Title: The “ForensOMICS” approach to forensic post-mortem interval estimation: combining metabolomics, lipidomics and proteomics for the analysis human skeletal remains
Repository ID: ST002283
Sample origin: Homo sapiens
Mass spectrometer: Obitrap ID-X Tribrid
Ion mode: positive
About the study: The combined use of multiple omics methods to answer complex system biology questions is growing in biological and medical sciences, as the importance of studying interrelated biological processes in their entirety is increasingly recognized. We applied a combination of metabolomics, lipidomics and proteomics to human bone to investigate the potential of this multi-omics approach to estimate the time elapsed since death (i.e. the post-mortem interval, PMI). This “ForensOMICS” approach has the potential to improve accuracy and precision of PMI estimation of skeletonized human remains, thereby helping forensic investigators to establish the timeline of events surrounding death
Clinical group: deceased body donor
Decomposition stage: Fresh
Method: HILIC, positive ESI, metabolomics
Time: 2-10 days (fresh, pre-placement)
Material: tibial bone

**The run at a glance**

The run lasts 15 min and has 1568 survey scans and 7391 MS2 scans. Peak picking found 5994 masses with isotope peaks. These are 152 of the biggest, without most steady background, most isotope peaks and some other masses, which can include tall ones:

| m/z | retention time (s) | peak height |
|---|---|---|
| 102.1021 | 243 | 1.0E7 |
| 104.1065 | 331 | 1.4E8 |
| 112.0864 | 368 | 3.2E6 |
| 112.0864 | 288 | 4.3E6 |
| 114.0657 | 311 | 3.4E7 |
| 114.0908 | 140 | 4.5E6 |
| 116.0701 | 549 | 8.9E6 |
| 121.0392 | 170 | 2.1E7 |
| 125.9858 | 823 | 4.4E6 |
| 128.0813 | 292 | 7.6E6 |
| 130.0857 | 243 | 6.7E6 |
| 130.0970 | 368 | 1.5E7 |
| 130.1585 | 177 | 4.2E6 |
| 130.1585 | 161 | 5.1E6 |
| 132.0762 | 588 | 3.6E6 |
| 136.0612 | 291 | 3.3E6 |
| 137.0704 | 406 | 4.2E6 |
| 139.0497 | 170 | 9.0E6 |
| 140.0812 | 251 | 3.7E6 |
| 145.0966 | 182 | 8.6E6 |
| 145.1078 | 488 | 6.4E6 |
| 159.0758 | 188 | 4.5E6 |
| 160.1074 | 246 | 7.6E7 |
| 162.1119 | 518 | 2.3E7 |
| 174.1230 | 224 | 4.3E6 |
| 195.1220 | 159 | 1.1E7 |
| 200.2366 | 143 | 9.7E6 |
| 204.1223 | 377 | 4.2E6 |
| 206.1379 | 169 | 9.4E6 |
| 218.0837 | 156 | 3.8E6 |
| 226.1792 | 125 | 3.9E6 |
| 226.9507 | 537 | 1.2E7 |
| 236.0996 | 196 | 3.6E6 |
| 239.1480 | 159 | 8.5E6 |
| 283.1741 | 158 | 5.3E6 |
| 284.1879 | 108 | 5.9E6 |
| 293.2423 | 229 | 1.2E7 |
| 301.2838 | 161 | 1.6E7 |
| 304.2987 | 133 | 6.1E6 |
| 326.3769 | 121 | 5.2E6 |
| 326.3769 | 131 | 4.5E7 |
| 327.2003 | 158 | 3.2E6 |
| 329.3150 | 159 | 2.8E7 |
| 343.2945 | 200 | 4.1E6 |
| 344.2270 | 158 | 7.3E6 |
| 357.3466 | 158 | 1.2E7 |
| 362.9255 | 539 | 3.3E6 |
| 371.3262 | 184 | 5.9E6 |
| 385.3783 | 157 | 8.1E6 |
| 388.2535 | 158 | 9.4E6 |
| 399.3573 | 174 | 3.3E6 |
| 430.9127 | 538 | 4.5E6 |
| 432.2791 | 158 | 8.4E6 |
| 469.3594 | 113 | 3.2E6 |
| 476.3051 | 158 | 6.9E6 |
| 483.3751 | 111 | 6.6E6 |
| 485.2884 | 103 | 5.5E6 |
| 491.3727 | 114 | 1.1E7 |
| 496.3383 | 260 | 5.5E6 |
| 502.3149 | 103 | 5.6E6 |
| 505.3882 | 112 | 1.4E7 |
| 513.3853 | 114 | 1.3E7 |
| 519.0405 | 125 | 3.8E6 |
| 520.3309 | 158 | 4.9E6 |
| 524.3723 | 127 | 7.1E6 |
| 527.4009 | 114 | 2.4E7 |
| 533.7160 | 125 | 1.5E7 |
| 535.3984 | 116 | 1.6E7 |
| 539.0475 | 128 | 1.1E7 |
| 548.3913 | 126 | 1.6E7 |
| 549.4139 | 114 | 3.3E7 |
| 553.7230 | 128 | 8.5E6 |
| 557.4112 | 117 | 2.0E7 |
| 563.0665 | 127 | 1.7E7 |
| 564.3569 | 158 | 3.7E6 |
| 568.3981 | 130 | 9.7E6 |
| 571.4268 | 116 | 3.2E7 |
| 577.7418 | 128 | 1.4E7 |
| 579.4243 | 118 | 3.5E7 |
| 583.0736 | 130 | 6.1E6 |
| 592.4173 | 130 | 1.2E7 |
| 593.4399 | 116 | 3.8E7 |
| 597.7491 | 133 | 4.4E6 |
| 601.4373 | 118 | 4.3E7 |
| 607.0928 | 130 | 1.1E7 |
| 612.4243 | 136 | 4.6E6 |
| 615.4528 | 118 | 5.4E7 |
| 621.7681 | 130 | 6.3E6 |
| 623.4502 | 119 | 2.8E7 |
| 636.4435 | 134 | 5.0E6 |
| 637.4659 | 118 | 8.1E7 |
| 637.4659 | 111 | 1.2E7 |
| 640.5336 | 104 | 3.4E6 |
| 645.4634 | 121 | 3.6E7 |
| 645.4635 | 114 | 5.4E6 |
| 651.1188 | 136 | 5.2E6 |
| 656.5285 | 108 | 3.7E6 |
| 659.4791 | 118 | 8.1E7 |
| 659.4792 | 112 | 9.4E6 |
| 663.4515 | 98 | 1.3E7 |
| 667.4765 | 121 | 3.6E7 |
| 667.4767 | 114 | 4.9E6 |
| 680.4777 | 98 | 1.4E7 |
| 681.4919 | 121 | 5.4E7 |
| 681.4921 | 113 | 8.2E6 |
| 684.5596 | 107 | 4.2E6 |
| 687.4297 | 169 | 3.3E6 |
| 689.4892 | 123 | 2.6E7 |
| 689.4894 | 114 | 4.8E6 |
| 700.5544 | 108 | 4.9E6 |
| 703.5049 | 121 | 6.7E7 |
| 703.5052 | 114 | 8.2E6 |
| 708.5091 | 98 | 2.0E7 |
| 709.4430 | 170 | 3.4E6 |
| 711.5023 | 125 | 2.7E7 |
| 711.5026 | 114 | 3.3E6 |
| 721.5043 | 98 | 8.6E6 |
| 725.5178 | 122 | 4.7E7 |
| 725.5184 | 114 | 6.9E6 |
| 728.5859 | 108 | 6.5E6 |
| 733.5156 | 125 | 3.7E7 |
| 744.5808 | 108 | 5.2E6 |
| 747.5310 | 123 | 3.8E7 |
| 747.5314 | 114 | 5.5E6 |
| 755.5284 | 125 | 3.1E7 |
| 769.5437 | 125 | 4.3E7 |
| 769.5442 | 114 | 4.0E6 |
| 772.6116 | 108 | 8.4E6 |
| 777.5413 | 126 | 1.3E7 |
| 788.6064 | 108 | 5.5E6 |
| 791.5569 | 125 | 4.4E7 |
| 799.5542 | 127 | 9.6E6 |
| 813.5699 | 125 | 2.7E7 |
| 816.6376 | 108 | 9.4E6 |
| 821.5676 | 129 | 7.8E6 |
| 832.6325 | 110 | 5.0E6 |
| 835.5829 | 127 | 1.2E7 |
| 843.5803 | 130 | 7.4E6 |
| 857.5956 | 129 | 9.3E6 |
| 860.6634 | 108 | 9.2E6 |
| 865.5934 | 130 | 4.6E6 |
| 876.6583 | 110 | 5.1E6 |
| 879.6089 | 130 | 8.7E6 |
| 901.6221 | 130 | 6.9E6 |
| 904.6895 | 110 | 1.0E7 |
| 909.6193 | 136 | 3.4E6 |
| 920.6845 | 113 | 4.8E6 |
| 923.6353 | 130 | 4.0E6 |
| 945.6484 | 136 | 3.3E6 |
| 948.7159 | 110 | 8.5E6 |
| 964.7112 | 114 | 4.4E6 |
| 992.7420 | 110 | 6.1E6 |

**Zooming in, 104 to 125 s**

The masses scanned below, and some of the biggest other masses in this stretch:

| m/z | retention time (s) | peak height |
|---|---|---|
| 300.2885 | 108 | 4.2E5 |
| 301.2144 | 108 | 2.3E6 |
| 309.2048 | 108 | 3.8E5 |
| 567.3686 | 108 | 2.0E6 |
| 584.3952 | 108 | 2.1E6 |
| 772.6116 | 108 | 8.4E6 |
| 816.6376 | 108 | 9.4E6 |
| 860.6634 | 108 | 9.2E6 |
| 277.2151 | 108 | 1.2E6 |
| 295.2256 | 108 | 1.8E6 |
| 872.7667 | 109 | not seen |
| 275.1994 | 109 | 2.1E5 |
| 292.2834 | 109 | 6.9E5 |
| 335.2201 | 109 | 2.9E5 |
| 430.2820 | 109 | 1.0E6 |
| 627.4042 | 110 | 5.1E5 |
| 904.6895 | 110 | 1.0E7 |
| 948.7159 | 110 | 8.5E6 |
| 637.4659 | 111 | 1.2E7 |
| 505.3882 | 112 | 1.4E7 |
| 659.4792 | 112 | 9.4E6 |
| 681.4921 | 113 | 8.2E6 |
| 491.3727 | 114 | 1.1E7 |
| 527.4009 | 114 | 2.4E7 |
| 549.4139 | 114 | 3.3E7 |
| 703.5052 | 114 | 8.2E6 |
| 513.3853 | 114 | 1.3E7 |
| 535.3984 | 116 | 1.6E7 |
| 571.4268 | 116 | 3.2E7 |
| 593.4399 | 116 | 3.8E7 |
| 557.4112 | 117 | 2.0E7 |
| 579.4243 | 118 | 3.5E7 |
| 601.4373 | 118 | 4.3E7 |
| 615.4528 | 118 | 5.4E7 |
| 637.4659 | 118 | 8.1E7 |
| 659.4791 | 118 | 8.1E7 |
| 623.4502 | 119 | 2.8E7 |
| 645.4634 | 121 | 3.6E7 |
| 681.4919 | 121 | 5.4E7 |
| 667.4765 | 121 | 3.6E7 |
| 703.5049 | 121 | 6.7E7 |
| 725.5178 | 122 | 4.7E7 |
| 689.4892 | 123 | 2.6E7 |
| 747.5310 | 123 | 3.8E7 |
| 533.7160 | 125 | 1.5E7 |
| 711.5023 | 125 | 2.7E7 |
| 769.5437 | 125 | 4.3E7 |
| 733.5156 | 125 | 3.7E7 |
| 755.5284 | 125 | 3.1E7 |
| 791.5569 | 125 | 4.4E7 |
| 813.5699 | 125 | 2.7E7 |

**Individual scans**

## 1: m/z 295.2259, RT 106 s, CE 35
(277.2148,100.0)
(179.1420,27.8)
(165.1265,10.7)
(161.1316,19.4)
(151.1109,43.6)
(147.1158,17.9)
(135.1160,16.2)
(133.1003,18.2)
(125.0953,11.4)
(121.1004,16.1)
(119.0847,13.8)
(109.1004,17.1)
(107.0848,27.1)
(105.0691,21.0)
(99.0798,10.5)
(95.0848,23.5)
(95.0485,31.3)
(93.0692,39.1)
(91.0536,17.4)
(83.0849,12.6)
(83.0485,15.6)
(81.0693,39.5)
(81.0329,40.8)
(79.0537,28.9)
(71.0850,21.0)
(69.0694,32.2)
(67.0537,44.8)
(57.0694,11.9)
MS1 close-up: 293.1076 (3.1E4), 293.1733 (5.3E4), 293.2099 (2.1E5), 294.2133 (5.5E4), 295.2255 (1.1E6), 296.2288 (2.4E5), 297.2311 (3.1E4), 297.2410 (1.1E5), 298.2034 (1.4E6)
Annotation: Ion formula C18H31O3+; adduct and structure open. (p = 1.00). Class: Fatty Acyls.
Assigned peaks:
- 277.2148 = C18H29O2+
- 179.1420 = C12H19O+
- 165.1265 = C11H17O+
- 161.1316 = C12H17+
- 151.1109 = C10H15O+
- 147.1158 = C11H15+
- 135.1160 = C10H15+
- 133.1003 = C10H13+
- 125.0953 = C8H13O+
- 121.1004 = C9H13+
- 119.0847 = C9H11+
- 109.1004 = C8H13+
- 107.0848 = C8H11+
- 105.0691 = C8H9+
- 99.0798 = C6H11O+
- 95.0848 = C7H11+
- 95.0485 = C6H7O+
- 93.0692 = C7H9+
- 91.0536 = C7H7+
- 83.0849 = C6H11+
- 83.0485 = C5H7O+
- 81.0693 = C6H9+
- 81.0329 = C5H5O+
- 79.0537 = C6H7+
- 71.0850 = C5H11+
- 69.0694 = C5H9+
- 67.0537 = C5H7+
- 57.0694 = C4H9+

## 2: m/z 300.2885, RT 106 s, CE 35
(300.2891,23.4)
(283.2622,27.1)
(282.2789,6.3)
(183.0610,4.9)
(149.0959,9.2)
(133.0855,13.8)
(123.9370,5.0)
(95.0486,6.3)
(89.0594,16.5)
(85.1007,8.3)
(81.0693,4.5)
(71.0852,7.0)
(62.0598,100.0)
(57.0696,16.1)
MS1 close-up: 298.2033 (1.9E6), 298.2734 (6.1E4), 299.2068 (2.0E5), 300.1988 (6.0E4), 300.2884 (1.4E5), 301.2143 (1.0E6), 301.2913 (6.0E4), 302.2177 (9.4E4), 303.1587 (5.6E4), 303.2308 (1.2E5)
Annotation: Putatively Palmitoylethanolamide (C18H37NO2, [M+H]+): CCCCCCCCCCCCCCCC(=O)NCCO In shorthand, NAE 16:0. The spectrum does not place double bonds or branches. Belongs to Organic acids and derivatives / Carboximidic acids and derivatives.
Assigned peaks:
- 300.2891 = precursor
- 283.2622 = C18H35O2+
- 85.1007 = C6H13+
- 81.0693 = C6H9+
- 71.0852 = C5H11+
- 62.0598 = C2H8NO+
- 57.0696 = C4H9+

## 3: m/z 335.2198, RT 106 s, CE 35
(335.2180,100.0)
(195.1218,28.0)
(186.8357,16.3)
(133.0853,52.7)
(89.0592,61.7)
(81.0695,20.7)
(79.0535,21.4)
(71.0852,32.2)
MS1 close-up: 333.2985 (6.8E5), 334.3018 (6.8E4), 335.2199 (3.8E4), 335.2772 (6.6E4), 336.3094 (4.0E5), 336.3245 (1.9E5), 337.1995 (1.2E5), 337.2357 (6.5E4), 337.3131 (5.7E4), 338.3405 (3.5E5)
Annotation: Ion formula probably C20H31O4+. (p = 0.66) The spectrum may be mixed.
Assigned peaks:
- 335.2180 = precursor
- 81.0695 = C6H9+
- 79.0535 = C6H7+
- 71.0852 = C5H11+

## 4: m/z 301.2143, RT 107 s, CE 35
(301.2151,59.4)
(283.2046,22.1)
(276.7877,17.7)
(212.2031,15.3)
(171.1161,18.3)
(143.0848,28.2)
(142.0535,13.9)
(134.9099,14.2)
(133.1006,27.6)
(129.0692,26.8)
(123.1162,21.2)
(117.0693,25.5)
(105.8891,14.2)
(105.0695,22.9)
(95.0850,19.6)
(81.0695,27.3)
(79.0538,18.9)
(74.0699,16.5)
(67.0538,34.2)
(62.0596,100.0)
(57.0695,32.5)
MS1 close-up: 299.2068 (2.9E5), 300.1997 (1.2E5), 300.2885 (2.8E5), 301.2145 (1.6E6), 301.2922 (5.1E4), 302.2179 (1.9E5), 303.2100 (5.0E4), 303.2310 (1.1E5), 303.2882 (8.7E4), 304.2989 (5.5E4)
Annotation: Ion formula C20H29O2+; adduct and structure open. A better scan would help confirm this. (p = 0.94).
Assigned peaks:
- 301.2151 = precursor
- 283.2046 = C20H27O+
- 171.1161 = C13H15+
- 143.0848 = C11H11+
- 133.1006 = C10H13+
- 129.0692 = C10H9+
- 123.1162 = C9H15+
- 117.0693 = C9H9+
- 105.0695 = C8H9+
- 95.0850 = C7H11+
- 81.0695 = C6H9+
- 79.0538 = C6H7+
- 67.0538 = C5H7+
- 57.0695 = C4H9+

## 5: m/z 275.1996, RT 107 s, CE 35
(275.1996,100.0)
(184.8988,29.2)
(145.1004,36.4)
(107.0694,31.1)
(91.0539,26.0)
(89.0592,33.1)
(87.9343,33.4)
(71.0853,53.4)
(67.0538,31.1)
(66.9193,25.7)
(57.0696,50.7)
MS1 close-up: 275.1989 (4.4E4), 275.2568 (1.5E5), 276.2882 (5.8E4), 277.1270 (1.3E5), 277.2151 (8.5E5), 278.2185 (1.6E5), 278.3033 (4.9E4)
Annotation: Ion formula probably C18H27O2+. (p = 0.89) The spectrum may be mixed.
Assigned peaks:
- 275.1996 = precursor
- 145.1004 = C11H13+
- 91.0539 = C7H7+
- 71.0853 = C5H11+
- 67.0538 = C5H7+
- 57.0696 = C4H9+
Candidates for C18H28O3 [M+H-H2O]+, with the chance of each:
- panaquinquecol 1, C=CC(O)C#CC#CCC(O)C(CCCCCCC)OC 0.12
- not listed 0.88

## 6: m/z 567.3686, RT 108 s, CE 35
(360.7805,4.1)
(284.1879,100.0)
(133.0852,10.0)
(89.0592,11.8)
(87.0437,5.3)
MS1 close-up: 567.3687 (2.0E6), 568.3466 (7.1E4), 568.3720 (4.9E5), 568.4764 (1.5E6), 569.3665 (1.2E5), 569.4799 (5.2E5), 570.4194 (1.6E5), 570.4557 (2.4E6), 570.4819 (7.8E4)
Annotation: The ion at 284.1879 would be the monomer if this is a proton-bound dimer. No confident formula. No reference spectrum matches.

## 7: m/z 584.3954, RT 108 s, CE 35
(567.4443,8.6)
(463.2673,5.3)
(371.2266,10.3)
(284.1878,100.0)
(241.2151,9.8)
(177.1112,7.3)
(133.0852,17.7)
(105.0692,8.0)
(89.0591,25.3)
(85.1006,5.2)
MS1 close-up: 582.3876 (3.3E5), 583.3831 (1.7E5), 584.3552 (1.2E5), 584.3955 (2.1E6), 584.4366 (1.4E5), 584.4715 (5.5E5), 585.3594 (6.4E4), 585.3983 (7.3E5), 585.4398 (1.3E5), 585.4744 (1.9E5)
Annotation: No confident formula. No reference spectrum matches.

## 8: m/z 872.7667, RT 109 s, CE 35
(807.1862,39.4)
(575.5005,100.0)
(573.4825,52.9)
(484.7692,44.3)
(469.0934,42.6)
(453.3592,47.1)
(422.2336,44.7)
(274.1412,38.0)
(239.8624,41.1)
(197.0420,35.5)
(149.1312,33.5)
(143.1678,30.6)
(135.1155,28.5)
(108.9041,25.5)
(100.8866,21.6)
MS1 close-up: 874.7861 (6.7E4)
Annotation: Ion formula probably C55H102NO6+.

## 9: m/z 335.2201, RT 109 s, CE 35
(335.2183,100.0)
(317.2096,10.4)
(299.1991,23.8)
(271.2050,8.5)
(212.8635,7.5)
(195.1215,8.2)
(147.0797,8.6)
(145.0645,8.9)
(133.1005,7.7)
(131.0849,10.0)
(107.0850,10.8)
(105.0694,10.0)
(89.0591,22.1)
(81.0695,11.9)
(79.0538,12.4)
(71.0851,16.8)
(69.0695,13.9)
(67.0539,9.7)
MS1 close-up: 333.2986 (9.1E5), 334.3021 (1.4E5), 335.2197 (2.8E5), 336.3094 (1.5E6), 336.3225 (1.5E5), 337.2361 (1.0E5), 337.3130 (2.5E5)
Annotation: Ion formula C20H31O4+; adduct and structure open. (p = 1.00).
Assigned peaks:
- 335.2183 = precursor
- 317.2096 = C20H29O3+
- 299.1991 = C20H27O2+
- 271.2050 = C19H27O+
- 147.0797 = C10H11O+
- 145.0645 = C10H9O+
- 133.1005 = C10H13+
- 131.0849 = C10H11+
- 107.0850 = C8H11+
- 105.0694 = C8H9+
- 81.0695 = C6H9+
- 79.0538 = C6H7+
- 71.0851 = C5H11+
- 69.0695 = C5H9+
- 67.0539 = C5H7+

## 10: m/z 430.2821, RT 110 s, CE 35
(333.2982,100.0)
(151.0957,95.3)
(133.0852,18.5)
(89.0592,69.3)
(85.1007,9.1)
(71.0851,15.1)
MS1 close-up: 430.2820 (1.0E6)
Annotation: Likely 2-[2-(2-tridecoxyethoxy)ethoxy]ethyl hydrogen sulfate, CCCCCCCCCCCCCOCCOCCOCCOS(=O)(=O)O or a close isomer (C19H40O7S, [M+NH4]+). (p = 0.72). Class: Organic sulfuric acids and derivatives.
Assigned peaks:
- 333.2982 = C19H41O4+
- 151.0957 = C6H15O4+
- 133.0852 = C6H13O3+
- 89.0592 = C4H9O2+
- 85.1007 = C6H13+
- 71.0851 = C5H11+

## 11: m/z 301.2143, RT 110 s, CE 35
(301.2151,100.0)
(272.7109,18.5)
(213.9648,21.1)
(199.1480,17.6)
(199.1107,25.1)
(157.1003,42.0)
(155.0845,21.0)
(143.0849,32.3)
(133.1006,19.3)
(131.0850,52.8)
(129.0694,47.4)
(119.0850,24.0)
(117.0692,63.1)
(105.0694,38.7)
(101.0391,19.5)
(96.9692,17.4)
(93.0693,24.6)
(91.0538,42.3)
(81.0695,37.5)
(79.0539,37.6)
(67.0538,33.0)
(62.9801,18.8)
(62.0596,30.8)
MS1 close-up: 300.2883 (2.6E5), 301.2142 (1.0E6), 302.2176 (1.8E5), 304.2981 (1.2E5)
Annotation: Ion formula probably C20H29O2+. (p = 0.76).
Assigned peaks:
- 301.2151 = precursor
- 199.1480 = C15H19+
- 199.1107 = C14H15O+
- 157.1003 = C12H13+
- 155.0845 = C12H11+
- 143.0849 = C11H11+
- 133.1006 = C10H13+
- 131.0850 = C10H11+
- 129.0694 = C10H9+
- 119.0850 = C9H11+
- 117.0692 = C9H9+
- 105.0694 = C8H9+
- 93.0693 = C7H9+
- 91.0538 = C7H7+
- 81.0695 = C6H9+
- 79.0539 = C6H7+
- 67.0538 = C5H7+

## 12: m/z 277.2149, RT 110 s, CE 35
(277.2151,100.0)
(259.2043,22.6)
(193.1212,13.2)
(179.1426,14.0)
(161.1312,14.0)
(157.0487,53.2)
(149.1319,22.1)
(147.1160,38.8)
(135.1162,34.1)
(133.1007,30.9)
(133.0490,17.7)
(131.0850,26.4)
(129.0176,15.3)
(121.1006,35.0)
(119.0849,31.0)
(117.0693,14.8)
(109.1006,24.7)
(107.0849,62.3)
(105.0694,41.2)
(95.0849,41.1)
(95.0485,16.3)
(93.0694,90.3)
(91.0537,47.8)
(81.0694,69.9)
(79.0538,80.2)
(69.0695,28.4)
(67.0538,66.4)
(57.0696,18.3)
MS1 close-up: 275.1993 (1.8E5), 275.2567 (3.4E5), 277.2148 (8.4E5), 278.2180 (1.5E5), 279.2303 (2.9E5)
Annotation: Appears at about the same time as scan 1, which has this ion among its fragments, so it may be a piece formed before the scan. Going by this scan only: Ion formula C18H29O2+; adduct and structure open. (p = 1.00).
Assigned peaks:
- 277.2151 = precursor
- 259.2043 = C18H27O+
- 193.1212 = C12H17O2+
- 179.1426 = C12H19O+
- 161.1312 = C12H17+
- 149.1319 = C11H17+
- 147.1160 = C11H15+
- 135.1162 = C10H15+
- 133.1007 = C10H13+
- 131.0850 = C10H11+
- 121.1006 = C9H13+
- 119.0849 = C9H11+
- 117.0693 = C9H9+
- 109.1006 = C8H13+
- 107.0849 = C8H11+
- 105.0694 = C8H9+
- 95.0849 = C7H11+
- 95.0485 = C6H7O+
- 93.0694 = C7H9+
- 91.0537 = C7H7+
- 81.0694 = C6H9+
- 79.0538 = C6H7+
- 69.0695 = C5H9+
- 67.0538 = C5H7+
- 57.0696 = C4H9+

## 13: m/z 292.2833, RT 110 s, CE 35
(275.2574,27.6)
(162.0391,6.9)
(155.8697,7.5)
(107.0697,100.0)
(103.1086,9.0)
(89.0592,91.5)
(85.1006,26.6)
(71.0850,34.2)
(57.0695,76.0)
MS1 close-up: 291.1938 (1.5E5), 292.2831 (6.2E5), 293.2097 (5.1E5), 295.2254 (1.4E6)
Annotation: Tentatively 2-(2-dodecoxyethoxy)ethanol, CCCCCCCCCCCCOCCOCCO or a related isomer (C16H34O3, [M+NH4]+). (p = 0.56). Class: Organooxygen compounds.
Assigned peaks:
- 275.2574 = C16H35O3+
- 107.0697 = C4H11O3+
- 85.1006 = C6H13+
- 71.0850 = C5H11+
- 57.0695 = C4H9+

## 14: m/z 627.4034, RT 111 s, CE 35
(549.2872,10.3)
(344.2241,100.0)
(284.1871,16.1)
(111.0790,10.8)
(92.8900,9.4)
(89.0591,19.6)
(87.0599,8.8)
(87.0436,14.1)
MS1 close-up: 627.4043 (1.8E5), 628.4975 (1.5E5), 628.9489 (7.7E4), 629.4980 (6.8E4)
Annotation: No confident formula. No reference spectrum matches.

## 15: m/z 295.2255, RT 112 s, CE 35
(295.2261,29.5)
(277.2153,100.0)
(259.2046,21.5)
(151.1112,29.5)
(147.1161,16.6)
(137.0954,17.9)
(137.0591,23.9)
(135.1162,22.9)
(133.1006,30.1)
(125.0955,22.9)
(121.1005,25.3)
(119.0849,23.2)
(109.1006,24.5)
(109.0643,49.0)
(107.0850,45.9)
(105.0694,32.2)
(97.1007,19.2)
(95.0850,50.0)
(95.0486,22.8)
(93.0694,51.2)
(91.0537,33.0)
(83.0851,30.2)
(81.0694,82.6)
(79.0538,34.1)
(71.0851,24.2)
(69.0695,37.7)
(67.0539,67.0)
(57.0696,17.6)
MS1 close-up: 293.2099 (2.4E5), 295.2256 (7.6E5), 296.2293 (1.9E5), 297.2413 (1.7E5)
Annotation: Ion formula C18H31O3+; adduct and structure open. (p = 1.00). Class: Fatty Acyls.
Assigned peaks:
- 295.2261 = precursor
- 277.2153 = C18H29O2+
- 259.2046 = C18H27O+
- 151.1112 = C10H15O+
- 147.1161 = C11H15+
- 137.0954 = C9H13O+
- 137.0591 = C8H9O2+
- 135.1162 = C10H15+
- 133.1006 = C10H13+
- 125.0955 = C8H13O+
- 121.1005 = C9H13+
- 119.0849 = C9H11+
- 109.1006 = C8H13+
- 109.0643 = C7H9O+
- 107.0850 = C8H11+
- 105.0694 = C8H9+
- 97.1007 = C7H13+
- 95.0850 = C7H11+
- 95.0486 = C6H7O+
- 93.0694 = C7H9+
- 91.0537 = C7H7+
- 83.0851 = C6H11+
- 81.0694 = C6H9+
- 79.0538 = C6H7+
- 71.0851 = C5H11+
- 69.0695 = C5H9+
- 67.0539 = C5H7+
- 57.0696 = C4H9+

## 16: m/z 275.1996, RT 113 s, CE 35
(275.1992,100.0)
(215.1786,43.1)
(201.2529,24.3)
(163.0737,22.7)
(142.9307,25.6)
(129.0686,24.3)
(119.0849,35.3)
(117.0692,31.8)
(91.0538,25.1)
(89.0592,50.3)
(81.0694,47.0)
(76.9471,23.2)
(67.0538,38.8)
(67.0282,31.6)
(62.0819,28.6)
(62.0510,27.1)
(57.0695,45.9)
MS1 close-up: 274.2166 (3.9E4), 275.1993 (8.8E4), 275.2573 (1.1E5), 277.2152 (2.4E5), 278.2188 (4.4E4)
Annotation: Ion formula C18H27O2+; adduct and structure open. (p = 0.95).
Assigned peaks:
- 275.1992 = precursor
- 215.1786 = C16H23+
- 163.0737 = C10H11O2+
- 129.0686 = C10H9+
- 119.0849 = C9H11+
- 117.0692 = C9H9+
- 91.0538 = C7H7+
- 81.0694 = C6H9+
- 67.0538 = C5H7+
- 57.0695 = C4H9+

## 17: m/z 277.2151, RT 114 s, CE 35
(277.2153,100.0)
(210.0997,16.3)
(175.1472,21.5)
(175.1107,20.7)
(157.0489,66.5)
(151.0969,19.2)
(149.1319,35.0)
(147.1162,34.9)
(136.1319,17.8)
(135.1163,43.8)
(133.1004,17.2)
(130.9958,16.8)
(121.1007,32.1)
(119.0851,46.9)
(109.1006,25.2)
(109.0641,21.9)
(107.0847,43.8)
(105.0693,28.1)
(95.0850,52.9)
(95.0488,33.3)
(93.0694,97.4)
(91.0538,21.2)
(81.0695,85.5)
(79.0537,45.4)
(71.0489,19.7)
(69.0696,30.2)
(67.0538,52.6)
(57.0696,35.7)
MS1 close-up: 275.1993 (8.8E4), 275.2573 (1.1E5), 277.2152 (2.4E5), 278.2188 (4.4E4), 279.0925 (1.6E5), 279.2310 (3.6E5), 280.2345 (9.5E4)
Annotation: Comes out with scan 1, whose fragments include this mass, so it may be a piece broken off in the ion source. From this scan alone: Ion formula C18H29O2+; adduct and structure open. (p = 1.00).
Assigned peaks:
- 277.2153 = precursor
- 175.1472 = C13H19+
- 175.1107 = C12H15O+
- 149.1319 = C11H17+
- 147.1162 = C11H15+
- 135.1163 = C10H15+
- 133.1004 = C10H13+
- 121.1007 = C9H13+
- 119.0851 = C9H11+
- 109.1006 = C8H13+
- 109.0641 = C7H9O+
- 107.0847 = C8H11+
- 105.0693 = C8H9+
- 95.0850 = C7H11+
- 95.0488 = C6H7O+
- 93.0694 = C7H9+
- 91.0538 = C7H7+
- 81.0695 = C6H9+
- 79.0537 = C6H7+
- 71.0489 = C4H7O+
- 69.0696 = C5H9+
- 67.0538 = C5H7+
- 57.0696 = C4H9+

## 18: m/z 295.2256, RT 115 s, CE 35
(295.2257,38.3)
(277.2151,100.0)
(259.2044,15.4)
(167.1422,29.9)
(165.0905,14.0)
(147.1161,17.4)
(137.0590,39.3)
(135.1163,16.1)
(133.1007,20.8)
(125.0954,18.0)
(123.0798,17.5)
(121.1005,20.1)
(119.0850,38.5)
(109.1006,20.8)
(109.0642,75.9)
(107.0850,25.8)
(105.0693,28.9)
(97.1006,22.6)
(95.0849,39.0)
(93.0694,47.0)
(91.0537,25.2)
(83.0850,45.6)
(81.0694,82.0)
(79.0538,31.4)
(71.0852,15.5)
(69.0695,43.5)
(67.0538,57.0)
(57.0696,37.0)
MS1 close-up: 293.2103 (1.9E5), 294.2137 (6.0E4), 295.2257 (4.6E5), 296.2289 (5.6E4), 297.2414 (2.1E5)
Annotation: Ion formula C18H31O3+; adduct and structure open. (p = 1.00).
Assigned peaks:
- 295.2257 = precursor
- 277.2151 = C18H29O2+
- 259.2044 = C18H27O+
- 167.1422 = C11H19O+
- 165.0905 = C10H13O2+
- 147.1161 = C11H15+
- 137.0590 = C8H9O2+
- 135.1163 = C10H15+
- 133.1007 = C10H13+
- 125.0954 = C8H13O+
- 123.0798 = C8H11O+
- 121.1005 = C9H13+
- 119.0850 = C9H11+
- 109.1006 = C8H13+
- 109.0642 = C7H9O+
- 107.0850 = C8H11+
- 105.0693 = C8H9+
- 97.1006 = C7H13+
- 95.0849 = C7H11+
- 93.0694 = C7H9+
- 91.0537 = C7H7+
- 83.0850 = C6H11+
- 81.0694 = C6H9+
- 79.0538 = C6H7+
- 71.0852 = C5H11+
- 69.0695 = C5H9+
- 67.0538 = C5H7+
- 57.0696 = C4H9+

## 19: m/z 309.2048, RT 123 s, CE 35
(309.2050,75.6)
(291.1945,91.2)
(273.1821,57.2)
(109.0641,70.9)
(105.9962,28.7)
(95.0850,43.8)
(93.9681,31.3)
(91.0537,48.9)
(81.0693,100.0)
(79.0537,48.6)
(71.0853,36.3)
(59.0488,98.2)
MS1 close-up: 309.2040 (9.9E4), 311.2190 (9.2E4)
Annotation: Ion formula C18H29O4+; adduct and structure open. (p = 1.00).
Assigned peaks:
- 309.2050 = precursor
- 291.1945 = C18H27O3+
- 109.0641 = C7H9O+
- 95.0850 = C7H11+
- 91.0537 = C7H7+
- 81.0693 = C6H9+
- 79.0537 = C6H7+
- 71.0853 = C5H11+
- 59.0488 = C3H7O+

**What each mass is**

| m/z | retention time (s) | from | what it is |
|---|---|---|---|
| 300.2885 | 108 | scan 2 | putatively Palmitoylethanolamide or an isomer, C18H37NO2 [M+H]+ |
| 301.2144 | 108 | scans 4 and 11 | probably C20H29O2+ |
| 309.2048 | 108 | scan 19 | C18H29O4+ |
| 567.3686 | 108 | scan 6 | unlabelled |
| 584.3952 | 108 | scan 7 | unlabelled |
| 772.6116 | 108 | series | likely an ethoxylated polymer, one of a series with steps of C2H4O |
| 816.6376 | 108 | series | likely an ethoxylated polymer, one of a series with steps of C2H4O |
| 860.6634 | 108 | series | likely an ethoxylated polymer, one of a series with steps of C2H4O |
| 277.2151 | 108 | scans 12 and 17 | C18H29O2+ |
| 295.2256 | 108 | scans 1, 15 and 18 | C18H31O3+ |
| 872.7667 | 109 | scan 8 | tentatively C55H102NO6+ (not in the survey scan, so doubtful) |
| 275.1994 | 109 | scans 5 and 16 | tentatively C18H27O2+ (the spectrum may be mixed) |
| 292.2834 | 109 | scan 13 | tentatively 2-(2-dodecoxyethoxy)ethanol or an isomer, C16H34O3 [M+NH4]+, usually a lab contaminant |
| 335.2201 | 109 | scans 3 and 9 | tentatively C20H31O4+ (the spectrum may be mixed) |
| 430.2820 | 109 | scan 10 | likely 2-[2-(2-tridecoxyethoxy)ethoxy]ethyl hydrogen sulfate or an isomer, C19H40O7S [M+NH4]+, usually a lab contaminant |
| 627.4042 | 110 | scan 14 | unlabelled |
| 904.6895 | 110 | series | likely an ethoxylated polymer, one of a series with steps of C2H4O |
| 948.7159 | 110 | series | likely an ethoxylated polymer, one of a series with steps of C2H4O |
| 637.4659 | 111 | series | likely an ethoxylated polymer, one of a series with steps of C2H4O |
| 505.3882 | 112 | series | likely an ethoxylated polymer, one of a series with steps of C2H4O |
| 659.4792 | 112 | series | likely an ethoxylated polymer, one of a series with steps of C2H4O |
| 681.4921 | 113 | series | likely an ethoxylated polymer, one of a series with steps of C2H4O |
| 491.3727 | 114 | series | likely an ethoxylated polymer, one of a series with steps of C2H4O |
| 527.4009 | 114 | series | likely an ethoxylated polymer, one of a series with steps of C2H4O |
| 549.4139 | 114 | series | likely an ethoxylated polymer, one of a series with steps of C2H4O |
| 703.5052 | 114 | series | likely an ethoxylated polymer, one of a series with steps of C2H4O |
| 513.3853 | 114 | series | likely an ethoxylated polymer, one of a series with steps of C2H4O |
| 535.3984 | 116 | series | likely an ethoxylated polymer, one of a series with steps of C2H4O |
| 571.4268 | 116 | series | likely an ethoxylated polymer, one of a series with steps of C2H4O |
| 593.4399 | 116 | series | likely an ethoxylated polymer, one of a series with steps of C2H4O |
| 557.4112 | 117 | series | likely an ethoxylated polymer, one of a series with steps of C2H4O |
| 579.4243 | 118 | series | likely an ethoxylated polymer, one of a series with steps of C2H4O |
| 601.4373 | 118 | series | likely an ethoxylated polymer, one of a series with steps of C2H4O |
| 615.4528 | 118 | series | likely an ethoxylated polymer, one of a series with steps of C2H4O |
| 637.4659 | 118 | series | likely an ethoxylated polymer, one of a series with steps of C2H4O |
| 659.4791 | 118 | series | likely an ethoxylated polymer, one of a series with steps of C2H4O |
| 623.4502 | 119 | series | likely an ethoxylated polymer, one of a series with steps of C2H4O |
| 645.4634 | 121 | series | likely an ethoxylated polymer, one of a series with steps of C2H4O |
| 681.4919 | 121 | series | likely an ethoxylated polymer, one of a series with steps of C2H4O |
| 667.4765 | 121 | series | likely an ethoxylated polymer, one of a series with steps of C2H4O |
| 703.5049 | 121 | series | likely an ethoxylated polymer, one of a series with steps of C2H4O |
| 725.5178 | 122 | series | likely an ethoxylated polymer, one of a series with steps of C2H4O |
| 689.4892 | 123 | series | likely an ethoxylated polymer, one of a series with steps of C2H4O |
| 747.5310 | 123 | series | likely an ethoxylated polymer, one of a series with steps of C2H4O |
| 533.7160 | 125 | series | likely an ethoxylated polymer, one of a series with steps of C2H4O |
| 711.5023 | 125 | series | likely an ethoxylated polymer, one of a series with steps of C2H4O |
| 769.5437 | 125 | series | likely an ethoxylated polymer, one of a series with steps of C2H4O |
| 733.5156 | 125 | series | likely an ethoxylated polymer, one of a series with steps of C2H4O |
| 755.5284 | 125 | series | likely an ethoxylated polymer, one of a series with steps of C2H4O |
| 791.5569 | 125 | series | likely an ethoxylated polymer, one of a series with steps of C2H4O |
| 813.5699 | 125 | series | likely an ethoxylated polymer, one of a series with steps of C2H4O |